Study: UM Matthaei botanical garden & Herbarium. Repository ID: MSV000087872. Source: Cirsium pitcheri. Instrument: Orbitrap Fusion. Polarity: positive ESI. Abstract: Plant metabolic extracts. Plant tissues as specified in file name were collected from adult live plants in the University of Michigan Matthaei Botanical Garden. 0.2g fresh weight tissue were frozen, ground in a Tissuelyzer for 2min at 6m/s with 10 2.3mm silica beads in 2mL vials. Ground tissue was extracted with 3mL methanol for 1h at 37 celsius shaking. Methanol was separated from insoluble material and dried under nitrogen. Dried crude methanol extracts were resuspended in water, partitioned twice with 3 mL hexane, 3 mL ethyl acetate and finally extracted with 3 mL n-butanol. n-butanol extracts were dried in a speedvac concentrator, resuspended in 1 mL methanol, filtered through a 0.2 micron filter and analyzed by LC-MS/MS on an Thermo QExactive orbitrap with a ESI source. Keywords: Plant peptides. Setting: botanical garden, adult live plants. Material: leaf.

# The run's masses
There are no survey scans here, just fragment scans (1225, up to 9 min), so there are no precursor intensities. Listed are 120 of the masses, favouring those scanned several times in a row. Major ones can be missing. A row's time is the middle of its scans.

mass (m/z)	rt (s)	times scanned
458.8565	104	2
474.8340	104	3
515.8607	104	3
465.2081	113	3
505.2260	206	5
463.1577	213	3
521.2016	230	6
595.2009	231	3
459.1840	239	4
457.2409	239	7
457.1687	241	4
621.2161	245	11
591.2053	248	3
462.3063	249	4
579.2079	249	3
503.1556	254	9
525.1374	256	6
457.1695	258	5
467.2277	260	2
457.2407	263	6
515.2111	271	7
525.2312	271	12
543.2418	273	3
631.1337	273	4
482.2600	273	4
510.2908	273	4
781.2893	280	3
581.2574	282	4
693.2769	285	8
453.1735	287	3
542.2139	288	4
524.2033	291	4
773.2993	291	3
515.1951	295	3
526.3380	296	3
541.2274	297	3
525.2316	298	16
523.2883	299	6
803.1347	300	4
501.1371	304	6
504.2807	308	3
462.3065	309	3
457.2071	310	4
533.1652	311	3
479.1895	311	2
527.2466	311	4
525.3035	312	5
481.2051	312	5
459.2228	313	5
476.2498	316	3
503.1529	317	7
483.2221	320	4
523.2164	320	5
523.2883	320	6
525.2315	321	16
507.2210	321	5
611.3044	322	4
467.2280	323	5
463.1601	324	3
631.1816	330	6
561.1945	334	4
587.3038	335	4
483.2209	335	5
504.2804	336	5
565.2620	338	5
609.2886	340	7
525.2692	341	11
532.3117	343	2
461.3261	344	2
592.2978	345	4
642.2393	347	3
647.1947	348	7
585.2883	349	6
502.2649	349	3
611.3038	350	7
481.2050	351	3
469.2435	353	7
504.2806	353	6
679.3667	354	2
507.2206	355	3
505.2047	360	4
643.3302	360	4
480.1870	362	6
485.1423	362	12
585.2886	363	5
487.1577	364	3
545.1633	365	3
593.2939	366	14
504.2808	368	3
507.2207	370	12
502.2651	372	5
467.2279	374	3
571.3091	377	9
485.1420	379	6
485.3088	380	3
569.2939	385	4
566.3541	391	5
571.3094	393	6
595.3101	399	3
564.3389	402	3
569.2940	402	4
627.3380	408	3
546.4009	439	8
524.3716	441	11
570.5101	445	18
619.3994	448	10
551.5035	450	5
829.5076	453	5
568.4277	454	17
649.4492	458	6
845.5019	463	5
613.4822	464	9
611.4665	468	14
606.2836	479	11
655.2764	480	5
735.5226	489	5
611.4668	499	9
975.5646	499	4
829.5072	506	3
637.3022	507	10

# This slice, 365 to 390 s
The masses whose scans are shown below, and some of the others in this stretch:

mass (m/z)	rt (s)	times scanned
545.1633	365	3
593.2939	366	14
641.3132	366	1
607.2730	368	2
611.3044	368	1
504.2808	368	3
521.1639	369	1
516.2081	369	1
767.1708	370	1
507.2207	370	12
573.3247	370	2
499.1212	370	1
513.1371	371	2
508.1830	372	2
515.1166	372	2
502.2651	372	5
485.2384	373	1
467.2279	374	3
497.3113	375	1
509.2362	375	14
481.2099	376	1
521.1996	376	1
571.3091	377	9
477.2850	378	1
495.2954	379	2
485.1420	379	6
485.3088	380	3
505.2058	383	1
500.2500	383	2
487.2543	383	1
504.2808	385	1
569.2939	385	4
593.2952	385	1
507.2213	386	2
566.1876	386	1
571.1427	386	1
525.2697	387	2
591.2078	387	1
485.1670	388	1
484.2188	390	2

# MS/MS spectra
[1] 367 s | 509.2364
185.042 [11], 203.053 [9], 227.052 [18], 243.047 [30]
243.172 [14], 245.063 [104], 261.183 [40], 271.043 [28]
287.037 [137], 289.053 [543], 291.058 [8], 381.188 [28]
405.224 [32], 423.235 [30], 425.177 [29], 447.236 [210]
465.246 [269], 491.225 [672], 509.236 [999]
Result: Ion C24H38NaO10+, likely [M+Na]+ of C24H38O10; structure open. (p = 0.99).
Annotated peaks: 509.236 C24H38NaO10+ precursor | 491.225 C24H36NaO9+ loss of H2O | 465.246 C23H38NaO8+ loss of CO2 | 447.236 C23H36NaO7+ loss of CH2O3 | 425.177 C19H30NaO9+ loss of C5H8O | 423.235 C21H36NaO7+ loss of C3H2O3 | 405.224 C21H34NaO6+ loss of C3H4O4 | 381.188 C18H30NaO7+ loss of C6H8O3 | 289.053 C9H14NaO9+ | 287.037 C9H12NaO9+ | 271.043 C9H12NaO8+ | 261.183 C15H26NaO2+ | 245.063 C8H14NaO7+ | 243.047 C8H12NaO7+

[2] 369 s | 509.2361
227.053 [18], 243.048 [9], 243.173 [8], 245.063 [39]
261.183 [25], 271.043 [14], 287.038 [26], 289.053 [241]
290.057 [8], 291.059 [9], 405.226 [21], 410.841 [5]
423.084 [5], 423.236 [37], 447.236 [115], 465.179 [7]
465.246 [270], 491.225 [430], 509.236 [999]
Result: Ion C24H38NaO10+, likely [M+Na]+ of C24H38O10; structure open. (p = 0.99).
Annotated peaks: 509.236 C24H38NaO10+ precursor | 491.225 C24H36NaO9+ loss of H2O | 465.246 C23H38NaO8+ loss of CO2 | 447.236 C23H36NaO7+ loss of CH2O3 | 423.236 C21H36NaO7+ loss of C3H2O3 | 289.053 C9H14NaO9+ | 287.038 C9H12NaO9+ | 261.183 C15H26NaO2+ | 245.063 C8H14NaO7+ | 227.053 C8H12NaO6+

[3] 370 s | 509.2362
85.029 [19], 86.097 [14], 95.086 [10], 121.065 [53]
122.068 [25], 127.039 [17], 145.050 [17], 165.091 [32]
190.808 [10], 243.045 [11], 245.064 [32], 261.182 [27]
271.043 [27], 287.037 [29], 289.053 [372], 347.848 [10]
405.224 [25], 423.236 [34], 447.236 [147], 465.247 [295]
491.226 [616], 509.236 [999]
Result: Ion C24H38NaO10+, likely [M+Na]+ of C24H38O10; structure open. (p = 0.98).
Annotated peaks: 509.236 C24H38NaO10+ precursor | 491.226 C24H36NaO9+ loss of H2O | 465.247 C23H38NaO8+ loss of CO2 | 447.236 C23H36NaO7+ loss of CH2O3 | 423.236 C21H36NaO7+ loss of C3H2O3 | 405.224 C21H34NaO6+ loss of C3H4O4 | 289.053 C9H14NaO9+ | 287.037 C9H12NaO9+ | 271.043 C9H12NaO8+ | 261.182 C15H26NaO2+ | 245.064 C8H14NaO7+ | 165.091 C10H13O2+ | 121.065 C8H9O+

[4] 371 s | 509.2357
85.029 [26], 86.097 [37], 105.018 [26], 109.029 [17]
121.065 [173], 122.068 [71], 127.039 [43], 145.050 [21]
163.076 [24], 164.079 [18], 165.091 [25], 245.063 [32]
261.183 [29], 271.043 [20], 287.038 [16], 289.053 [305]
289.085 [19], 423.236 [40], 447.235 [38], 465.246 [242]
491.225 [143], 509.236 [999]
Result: Precursor loses H2O to 491.225, CO2 to 465.246, C3H2O3 to 423.236. Fragments with one fitting formula: 127.039 C6H7O3+, 121.065 C8H9O+, 109.029 C6H5O2+, 105.018 C3H5O4+, 86.097 C5H12N+, 85.029 C4H5O2+. No confident formula. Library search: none.

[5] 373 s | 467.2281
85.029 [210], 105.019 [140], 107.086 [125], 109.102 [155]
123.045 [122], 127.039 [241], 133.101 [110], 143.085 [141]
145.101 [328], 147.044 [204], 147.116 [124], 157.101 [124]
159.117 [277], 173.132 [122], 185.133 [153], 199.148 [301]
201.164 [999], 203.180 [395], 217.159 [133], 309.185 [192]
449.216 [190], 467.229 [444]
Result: Tentative composition C24H35O9+. A better scan would help confirm this. (p = 0.77).
Annotated peaks: 467.229 C24H35O9+ precursor | 449.216 C24H33O8+ loss of H2O | 309.185 C21H25O2+ | 217.159 C15H21O+ | 203.180 C15H23+ | 201.164 C15H21+ | 199.148 C15H19+ | 185.133 C14H17+ | 173.132 C13H17+ | 159.117 C12H15+ | 157.101 C12H13+ | 147.116 C11H15+ | 147.044 C9H7O2+ | 145.101 C11H13+ | 143.085 C11H11+ | 133.101 C10H13+ | 127.039 C6H7O3+ | 123.045 C7H7O2+ | 109.102 C8H13+ | 107.086 C8H11+ | 105.019 C3H5O4+ | 85.029 C4H5O2+

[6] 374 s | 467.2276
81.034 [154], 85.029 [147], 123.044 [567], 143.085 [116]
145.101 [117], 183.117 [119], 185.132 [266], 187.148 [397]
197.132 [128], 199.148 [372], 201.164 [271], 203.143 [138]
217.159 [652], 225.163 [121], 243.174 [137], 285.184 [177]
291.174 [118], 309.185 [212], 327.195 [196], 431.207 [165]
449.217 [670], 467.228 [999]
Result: Tentative composition C24H35O9+. (p = 0.78).
Annotated peaks: 467.228 C24H35O9+ precursor | 449.217 C24H33O8+ loss of H2O | 431.207 C24H31O7+ loss of 2 H2O | 327.195 C21H27O3+ loss of C3H8O6 | 309.185 C21H25O2+ | 291.174 C21H23O+ | 285.184 C19H25O2+ loss of C5H10O7 | 243.174 C17H23O+ | 225.163 C17H21+ | 217.159 C15H21O+ | 203.143 C14H19O+ | 201.164 C15H21+ | 199.148 C15H19+ | 197.132 C15H17+ | 187.148 C14H19+ | 185.132 C14H17+ | 183.117 C14H15+ | 145.101 C11H13+ | 143.085 C11H11+ | 123.044 C7H7O2+ | 85.029 C4H5O2+ | 81.034 C5H5O+

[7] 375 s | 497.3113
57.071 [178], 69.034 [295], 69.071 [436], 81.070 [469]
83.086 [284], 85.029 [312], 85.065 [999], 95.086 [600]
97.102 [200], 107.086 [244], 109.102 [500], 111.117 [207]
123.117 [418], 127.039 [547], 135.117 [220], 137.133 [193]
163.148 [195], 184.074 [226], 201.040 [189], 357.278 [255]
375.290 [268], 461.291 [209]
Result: Ion formula C27H45O8+; adduct and structure open. (p = 0.97).
Annotated peaks: 461.291 C27H41O6+ loss of 2 H2O | 375.290 C24H39O3+ loss of C3H6O5 | 357.278 C24H37O2+ loss of C3H8O6 | 201.040 C8H9O6+ | 163.148 C12H19+ | 137.133 C10H17+ | 135.117 C10H15+ | 127.039 C6H7O3+ | 123.117 C9H15+ | 111.117 C8H15+ | 109.102 C8H13+ | 107.086 C8H11+ | 97.102 C7H13+ | 95.086 C7H11+ | 85.065 C5H9O+ | 85.029 C4H5O2+ | 83.086 C6H11+ | 81.070 C6H9+ | 69.071 C5H9+ | 69.034 C4H5O+ | 57.071 C4H9+

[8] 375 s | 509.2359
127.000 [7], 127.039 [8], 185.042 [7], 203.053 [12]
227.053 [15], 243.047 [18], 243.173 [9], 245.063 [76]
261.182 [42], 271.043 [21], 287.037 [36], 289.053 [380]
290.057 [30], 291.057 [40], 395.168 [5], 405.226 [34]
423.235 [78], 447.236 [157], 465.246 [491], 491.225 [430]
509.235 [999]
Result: Ion C24H38NaO10+, likely [M+Na]+ of C24H38O10; structure open. (p = 0.99).
Annotated peaks: 509.235 C24H38NaO10+ precursor | 491.225 C24H36NaO9+ loss of H2O | 465.246 C23H38NaO8+ loss of CO2 | 447.236 C23H36NaO7+ loss of CH2O3 | 423.235 C21H36NaO7+ loss of C3H2O3 | 289.053 C9H14NaO9+ | 287.037 C9H12NaO9+ | 271.043 C9H12NaO8+ | 261.182 C15H26NaO2+ | 245.063 C8H14NaO7+

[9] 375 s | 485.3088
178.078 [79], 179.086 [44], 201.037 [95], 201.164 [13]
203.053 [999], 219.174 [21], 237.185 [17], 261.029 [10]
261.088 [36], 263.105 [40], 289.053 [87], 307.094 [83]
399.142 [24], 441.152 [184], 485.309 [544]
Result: Tentative composition C26H45O8+. Another ion of the same compound would help confirm this. Much of the strong signal is not assigned to this ion.

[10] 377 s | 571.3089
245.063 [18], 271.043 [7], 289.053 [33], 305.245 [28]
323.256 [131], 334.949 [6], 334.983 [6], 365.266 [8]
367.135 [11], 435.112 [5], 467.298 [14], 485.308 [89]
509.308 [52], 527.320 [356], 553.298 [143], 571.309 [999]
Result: Ion C27H48NaO11+, likely [M+Na]+ of C27H48O11; structure open. (p = 0.98). Class: Fatty Acyls.
Annotated peaks: 571.309 C27H48NaO11+ precursor | 553.298 C27H46NaO10+ loss of H2O | 527.320 C26H48NaO9+ loss of CO2 | 509.308 C26H46NaO8+ loss of CH2O3 | 485.308 C24H46NaO8+ loss of C3H2O3 | 323.256 C18H36NaO3+ | 305.245 C18H34NaO2+ | 289.053 C9H14NaO9+ | 245.063 C8H14NaO7+

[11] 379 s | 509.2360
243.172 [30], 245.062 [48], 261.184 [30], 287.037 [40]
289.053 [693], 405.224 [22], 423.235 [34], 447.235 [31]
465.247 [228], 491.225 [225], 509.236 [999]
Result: Ion C24H38NaO10+, likely [M+Na]+ of C24H38O10; structure open. (p = 0.99).
Annotated peaks: 509.236 C24H38NaO10+ precursor | 491.225 C24H36NaO9+ loss of H2O | 465.247 C23H38NaO8+ loss of CO2 | 447.235 C23H36NaO7+ loss of CH2O3 | 423.235 C21H36NaO7+ loss of C3H2O3 | 289.053 C9H14NaO9+ | 287.037 C9H12NaO9+ | 245.062 C8H14NaO7+ | 243.172 C15H24NaO+

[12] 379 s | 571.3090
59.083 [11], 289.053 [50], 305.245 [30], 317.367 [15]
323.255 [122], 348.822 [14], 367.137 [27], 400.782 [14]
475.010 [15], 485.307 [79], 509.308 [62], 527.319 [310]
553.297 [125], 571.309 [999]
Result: Ion C27H48NaO11+, likely [M+Na]+ of C27H48O11; structure open. (p = 0.98). Class: Fatty Acyls.
Annotated peaks: 571.309 C27H48NaO11+ precursor | 553.297 C27H46NaO10+ loss of H2O | 527.319 C26H48NaO9+ loss of CO2 | 509.308 C26H46NaO8+ loss of CH2O3 | 485.307 C24H46NaO8+ loss of C3H2O3 | 367.137 C16H24NaO8+ | 323.255 C18H36NaO3+ | 305.245 C18H34NaO2+ | 289.053 C9H14NaO9+

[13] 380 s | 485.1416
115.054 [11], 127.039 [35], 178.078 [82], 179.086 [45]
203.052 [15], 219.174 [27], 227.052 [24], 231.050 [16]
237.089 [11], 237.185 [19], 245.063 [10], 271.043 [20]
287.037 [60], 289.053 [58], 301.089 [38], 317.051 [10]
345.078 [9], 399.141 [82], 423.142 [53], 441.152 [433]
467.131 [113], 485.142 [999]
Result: Ion C23H26NaO10+, likely [M+Na]+ of C23H26O10; structure open. (p = 0.94).
Annotated peaks: 485.142 C23H26NaO10+ precursor | 467.131 C23H24NaO9+ loss of H2O | 441.152 C22H26NaO8+ loss of CO2 | 423.142 C22H24NaO7+ loss of CH2O3 | 399.141 C20H24NaO7+ loss of C3H2O3 | 301.089 C11H18NaO8+ loss of C12H8O2 | 289.053 C9H14NaO9+ loss of C14H12O | 287.037 C9H12NaO9+ loss of C14H14O | 271.043 C9H12NaO8+ | 227.052 C8H12NaO6+ | 219.174 C15H23O+ | 179.086 C14H11+ | 178.078 C14H10+• | 127.039 C6H7O3+

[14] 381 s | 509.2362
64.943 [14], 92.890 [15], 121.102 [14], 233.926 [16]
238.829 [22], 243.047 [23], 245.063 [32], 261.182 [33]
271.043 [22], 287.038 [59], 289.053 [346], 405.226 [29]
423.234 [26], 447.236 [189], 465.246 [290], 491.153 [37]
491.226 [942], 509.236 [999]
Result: Ion C24H38NaO10+, likely [M+Na]+ of C24H38O10; structure open. (p = 0.98).
Annotated peaks: 509.236 C24H38NaO10+ precursor | 491.226 C24H36NaO9+ loss of H2O | 465.246 C23H38NaO8+ loss of CO2 | 447.236 C23H36NaO7+ loss of CH2O3 | 289.053 C9H14NaO9+ | 287.038 C9H12NaO9+

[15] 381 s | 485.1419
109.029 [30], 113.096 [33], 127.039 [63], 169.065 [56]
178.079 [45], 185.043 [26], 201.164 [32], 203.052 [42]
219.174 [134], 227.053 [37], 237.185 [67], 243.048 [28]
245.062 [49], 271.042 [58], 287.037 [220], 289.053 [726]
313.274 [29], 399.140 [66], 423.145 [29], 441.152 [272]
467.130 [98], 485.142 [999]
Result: Ion C23H26NaO10+, likely [M+Na]+ of C23H26O10; structure open. (p = 0.94).
Annotated peaks: 485.142 C23H26NaO10+ precursor | 467.130 C23H24NaO9+ loss of H2O | 441.152 C22H26NaO8+ loss of CO2 | 289.053 C9H14NaO9+ loss of C14H12O | 287.037 C9H12NaO9+ loss of C14H14O | 271.042 C9H12NaO8+ | 227.053 C8H12NaO6+ | 219.174 C15H23O+ | 203.052 C6H12NaO6+ | 201.164 C15H21+ | 169.065 C12H9O+ | 127.039 C6H7O3+ | 113.096 C7H13O+ | 109.029 C6H5O2+
Ranked candidates for C23H26O10 [M+Na]+: CC#CC#CC#CC=CC=CC(CCO)OC1OC(COC(=O)CC(=O)O)C(O)C(O)C1O (in silico), p=13% | other, p=87%

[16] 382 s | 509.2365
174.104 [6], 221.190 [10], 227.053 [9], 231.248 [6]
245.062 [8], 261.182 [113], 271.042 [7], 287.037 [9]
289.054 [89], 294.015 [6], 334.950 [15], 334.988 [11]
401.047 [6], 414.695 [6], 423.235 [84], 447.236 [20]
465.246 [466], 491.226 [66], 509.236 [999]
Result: Ion C24H38NaO10+, likely [M+Na]+ of C24H38O10; structure open. (p = 0.96).
Annotated peaks: 509.236 C24H38NaO10+ precursor | 491.226 C24H36NaO9+ loss of H2O | 465.246 C23H38NaO8+ loss of CO2 | 447.236 C23H36NaO7+ loss of CH2O3 | 423.235 C21H36NaO7+ loss of C3H2O3 | 289.054 C9H14NaO9+ | 261.182 C15H26NaO2+

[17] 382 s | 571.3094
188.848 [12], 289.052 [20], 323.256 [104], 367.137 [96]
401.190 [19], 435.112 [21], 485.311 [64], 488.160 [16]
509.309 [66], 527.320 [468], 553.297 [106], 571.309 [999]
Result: Ion C27H48NaO11+, likely [M+Na]+ of C27H48O11; structure open. (p = 0.96). Class: Fatty Acyls.
Annotated peaks: 571.309 C27H48NaO11+ precursor | 553.297 C27H46NaO10+ loss of H2O | 527.320 C26H48NaO9+ loss of CO2 | 509.309 C26H46NaO8+ loss of CH2O3 | 367.137 C16H24NaO8+ | 323.256 C18H36NaO3+ | 289.052 C9H14NaO9+

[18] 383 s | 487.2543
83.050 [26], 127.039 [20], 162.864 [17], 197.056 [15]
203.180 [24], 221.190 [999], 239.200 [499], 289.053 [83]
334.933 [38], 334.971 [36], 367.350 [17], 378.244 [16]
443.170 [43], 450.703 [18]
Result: Ion formula C24H39O10+; adduct and structure open. Another ion of the same compound would help confirm this. (p = 0.95).
Annotated peaks: 239.200 C15H27O2+ | 221.190 C15H25O+

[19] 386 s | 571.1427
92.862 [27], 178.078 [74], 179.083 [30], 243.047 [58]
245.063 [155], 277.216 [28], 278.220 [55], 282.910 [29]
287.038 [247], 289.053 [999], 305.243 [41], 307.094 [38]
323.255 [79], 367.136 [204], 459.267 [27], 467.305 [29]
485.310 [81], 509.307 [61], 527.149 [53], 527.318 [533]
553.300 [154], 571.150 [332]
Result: Tentative composition C26H28NaO13+. (p = 0.83).
Annotated peaks: 289.053 C9H14NaO9+ | 287.038 C9H12NaO9+ | 245.063 C8H14NaO7+ | 243.047 C8H12NaO7+

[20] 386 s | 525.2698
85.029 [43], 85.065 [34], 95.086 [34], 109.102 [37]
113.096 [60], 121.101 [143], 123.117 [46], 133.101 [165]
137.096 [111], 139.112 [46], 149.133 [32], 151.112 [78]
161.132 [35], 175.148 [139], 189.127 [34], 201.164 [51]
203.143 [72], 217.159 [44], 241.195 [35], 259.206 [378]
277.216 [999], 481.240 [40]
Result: Tentative composition C27H41O10+. Another ion of the same compound would help confirm this. (p = 0.65).
Annotated peaks: 277.216 C18H29O2+ | 259.206 C18H27O+ | 217.159 C15H21O+ | 203.143 C14H19O+ | 201.164 C15H21+ | 175.148 C13H19+ | 151.112 C10H15O+ | 139.112 C9H15O+ | 137.096 C9H13O+ | 133.101 C10H13+ | 123.117 C9H15+ | 121.101 C9H13+ | 113.096 C7H13O+ | 85.029 C4H5O2+

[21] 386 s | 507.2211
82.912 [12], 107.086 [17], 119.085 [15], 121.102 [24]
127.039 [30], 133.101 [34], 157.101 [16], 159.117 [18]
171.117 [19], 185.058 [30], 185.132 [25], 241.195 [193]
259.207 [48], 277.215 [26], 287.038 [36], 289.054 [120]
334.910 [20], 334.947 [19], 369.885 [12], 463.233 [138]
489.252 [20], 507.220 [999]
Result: Ion C24H36NaO10+, likely [M+Na]+ of C24H36O10; structure open. (p = 0.91). Class: Prenol lipids. A better scan would help confirm this.
Annotated peaks: 507.220 C24H36NaO10+ precursor | 463.233 C23H36NaO8+ loss of CO2 | 289.054 C9H14NaO9+ | 287.038 C9H12NaO9+ | 277.215 C16H30NaO2+ | 259.207 C18H27O+ | 241.195 C18H25+ | 185.132 C14H17+ | 185.058 C10H10NaO2+ | 171.117 C13H15+ | 159.117 C12H15+ | 157.101 C12H13+ | 133.101 C10H13+ | 127.039 C6H7O3+ | 121.102 C9H13+ | 119.085 C9H11+ | 107.086 C8H11+

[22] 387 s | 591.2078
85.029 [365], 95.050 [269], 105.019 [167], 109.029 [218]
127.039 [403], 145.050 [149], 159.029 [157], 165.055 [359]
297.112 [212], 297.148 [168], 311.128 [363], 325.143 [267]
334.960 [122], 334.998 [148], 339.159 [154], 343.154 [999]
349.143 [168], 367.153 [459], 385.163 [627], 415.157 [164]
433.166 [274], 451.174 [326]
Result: Ion C29H35O13+, likely [M+H]+ of C29H34O13; structure open. (p = 0.91).
Annotated peaks: 451.174 C26H27O7+ loss of C3H8O6 | 433.166 C26H25O6+ | 415.157 C26H23O5+ | 385.163 C22H25O6+ | 367.153 C22H23O5+ | 349.143 C22H21O4+ | 343.154 C20H23O5+ | 339.159 C21H23O4+ | 325.143 C20H21O4+ | 311.128 C19H19O4+ | 297.148 C19H21O3+ | 297.112 C18H17O4+ | 165.055 C9H9O3+ | 159.029 C6H7O5+ | 145.050 C6H9O4+ | 127.039 C6H7O3+ | 109.029 C6H5O2+ | 105.019 C3H5O4+ | 95.050 C6H7O+ | 85.029 C4H5O2+

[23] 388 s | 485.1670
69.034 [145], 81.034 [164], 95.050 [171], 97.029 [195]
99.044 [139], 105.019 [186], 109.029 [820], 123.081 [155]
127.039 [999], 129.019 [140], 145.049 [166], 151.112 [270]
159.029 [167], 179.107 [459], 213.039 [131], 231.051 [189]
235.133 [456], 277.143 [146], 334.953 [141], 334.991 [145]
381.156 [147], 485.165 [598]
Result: Ion C22H29O12+, likely [M+H]+ of C22H28O12; structure open. A better scan would help confirm this. (p = 0.71).
Annotated peaks: 485.165 C22H29O12+ precursor | 381.156 C19H25O8+ loss of C3H4O4 | 277.143 C16H21O4+ | 235.133 C14H19O3+ | 231.051 C9H11O7+ | 213.039 C9H9O6+ | 179.107 C11H15O2+ | 159.029 C6H7O5+ | 151.112 C10H15O+ | 145.049 C6H9O4+ | 129.019 C5H5O4+ | 127.039 C6H7O3+ | 123.081 C8H11O+ | 109.029 C6H5O2+ | 105.019 C3H5O4+ | 99.044 C5H7O2+ | 97.029 C5H5O2+ | 95.050 C6H7O+ | 81.034 C5H5O+ | 69.034 C4H5O+

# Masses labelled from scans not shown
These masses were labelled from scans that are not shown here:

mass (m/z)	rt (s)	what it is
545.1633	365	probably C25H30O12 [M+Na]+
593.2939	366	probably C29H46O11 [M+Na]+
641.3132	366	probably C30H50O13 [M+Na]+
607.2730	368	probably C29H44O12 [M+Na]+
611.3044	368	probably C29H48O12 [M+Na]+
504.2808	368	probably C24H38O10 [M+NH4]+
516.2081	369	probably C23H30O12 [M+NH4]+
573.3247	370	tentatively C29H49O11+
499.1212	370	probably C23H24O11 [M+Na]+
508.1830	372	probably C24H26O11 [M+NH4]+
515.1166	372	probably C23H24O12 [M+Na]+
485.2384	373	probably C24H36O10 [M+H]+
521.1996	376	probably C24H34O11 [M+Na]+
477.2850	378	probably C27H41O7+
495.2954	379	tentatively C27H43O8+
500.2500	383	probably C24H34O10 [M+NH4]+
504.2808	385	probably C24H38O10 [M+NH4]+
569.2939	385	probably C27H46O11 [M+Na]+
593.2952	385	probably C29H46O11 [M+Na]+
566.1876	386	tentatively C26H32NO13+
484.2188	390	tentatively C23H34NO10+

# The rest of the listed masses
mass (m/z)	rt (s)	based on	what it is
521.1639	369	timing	probably [M+Na]+ of the molecule that gives 516.2081 (C23H30O12)
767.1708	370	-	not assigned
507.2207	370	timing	probably [M+Na]+ of the molecule that gives 485.2384 (C24H36O10)
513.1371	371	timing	probably [M+Na]+ of the molecule that gives 508.1830 (C24H26O11)
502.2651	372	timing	probably [M+NH4]+ of the molecule that gives 485.2384 (C24H36O10)
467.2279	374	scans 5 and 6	tentatively C24H35O9+
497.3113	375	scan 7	C27H45O8+
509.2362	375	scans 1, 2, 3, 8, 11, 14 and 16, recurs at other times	probably C24H38O10 [M+Na]+ (perhaps background, or a peak's tail)
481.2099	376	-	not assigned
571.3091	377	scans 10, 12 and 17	probably C27H48O11 [M+Na]+
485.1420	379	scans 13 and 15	probably C23H26O10 [M+Na]+
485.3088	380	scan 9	tentatively C26H45O8+ (the spectrum may be mixed)
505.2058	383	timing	probably [M+Na]+ of the molecule that gives 500.2500 (C24H34O10)
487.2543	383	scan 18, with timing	probably [M+H]+ of the molecule that gives 504.2808 (C24H38O10)
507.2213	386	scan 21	probably C24H36O10 [M+Na]+
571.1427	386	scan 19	tentatively C26H28NaO13+
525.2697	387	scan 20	tentatively C27H41O10+
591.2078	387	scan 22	probably C29H34O13 [M+H]+
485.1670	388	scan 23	probably C22H28O12 [M+H]+

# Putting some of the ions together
- At 369 s, 2 masses probably come from one molecule, C23H30O12: 516.2081 [M+NH4]+ and 521.1639 [M+Na]+.
- At 372 s, 2 masses probably come from one molecule, C24H26O11: 508.1830 [M+NH4]+ and 513.1371 [M+Na]+.
- At 373 s, 3 masses probably come from one molecule, C24H36O10: 485.2384 [M+H]+, 507.2207 [M+Na]+ and 502.2651 [M+NH4]+.
- At 383 s, 2 masses probably come from one molecule, C24H34O10: 500.2500 [M+NH4]+ and 505.2058 [M+Na]+.
- At 385 s, 2 masses probably come from one molecule, C24H38O10: 504.2808 [M+NH4]+ and 487.2543 [M+H]+.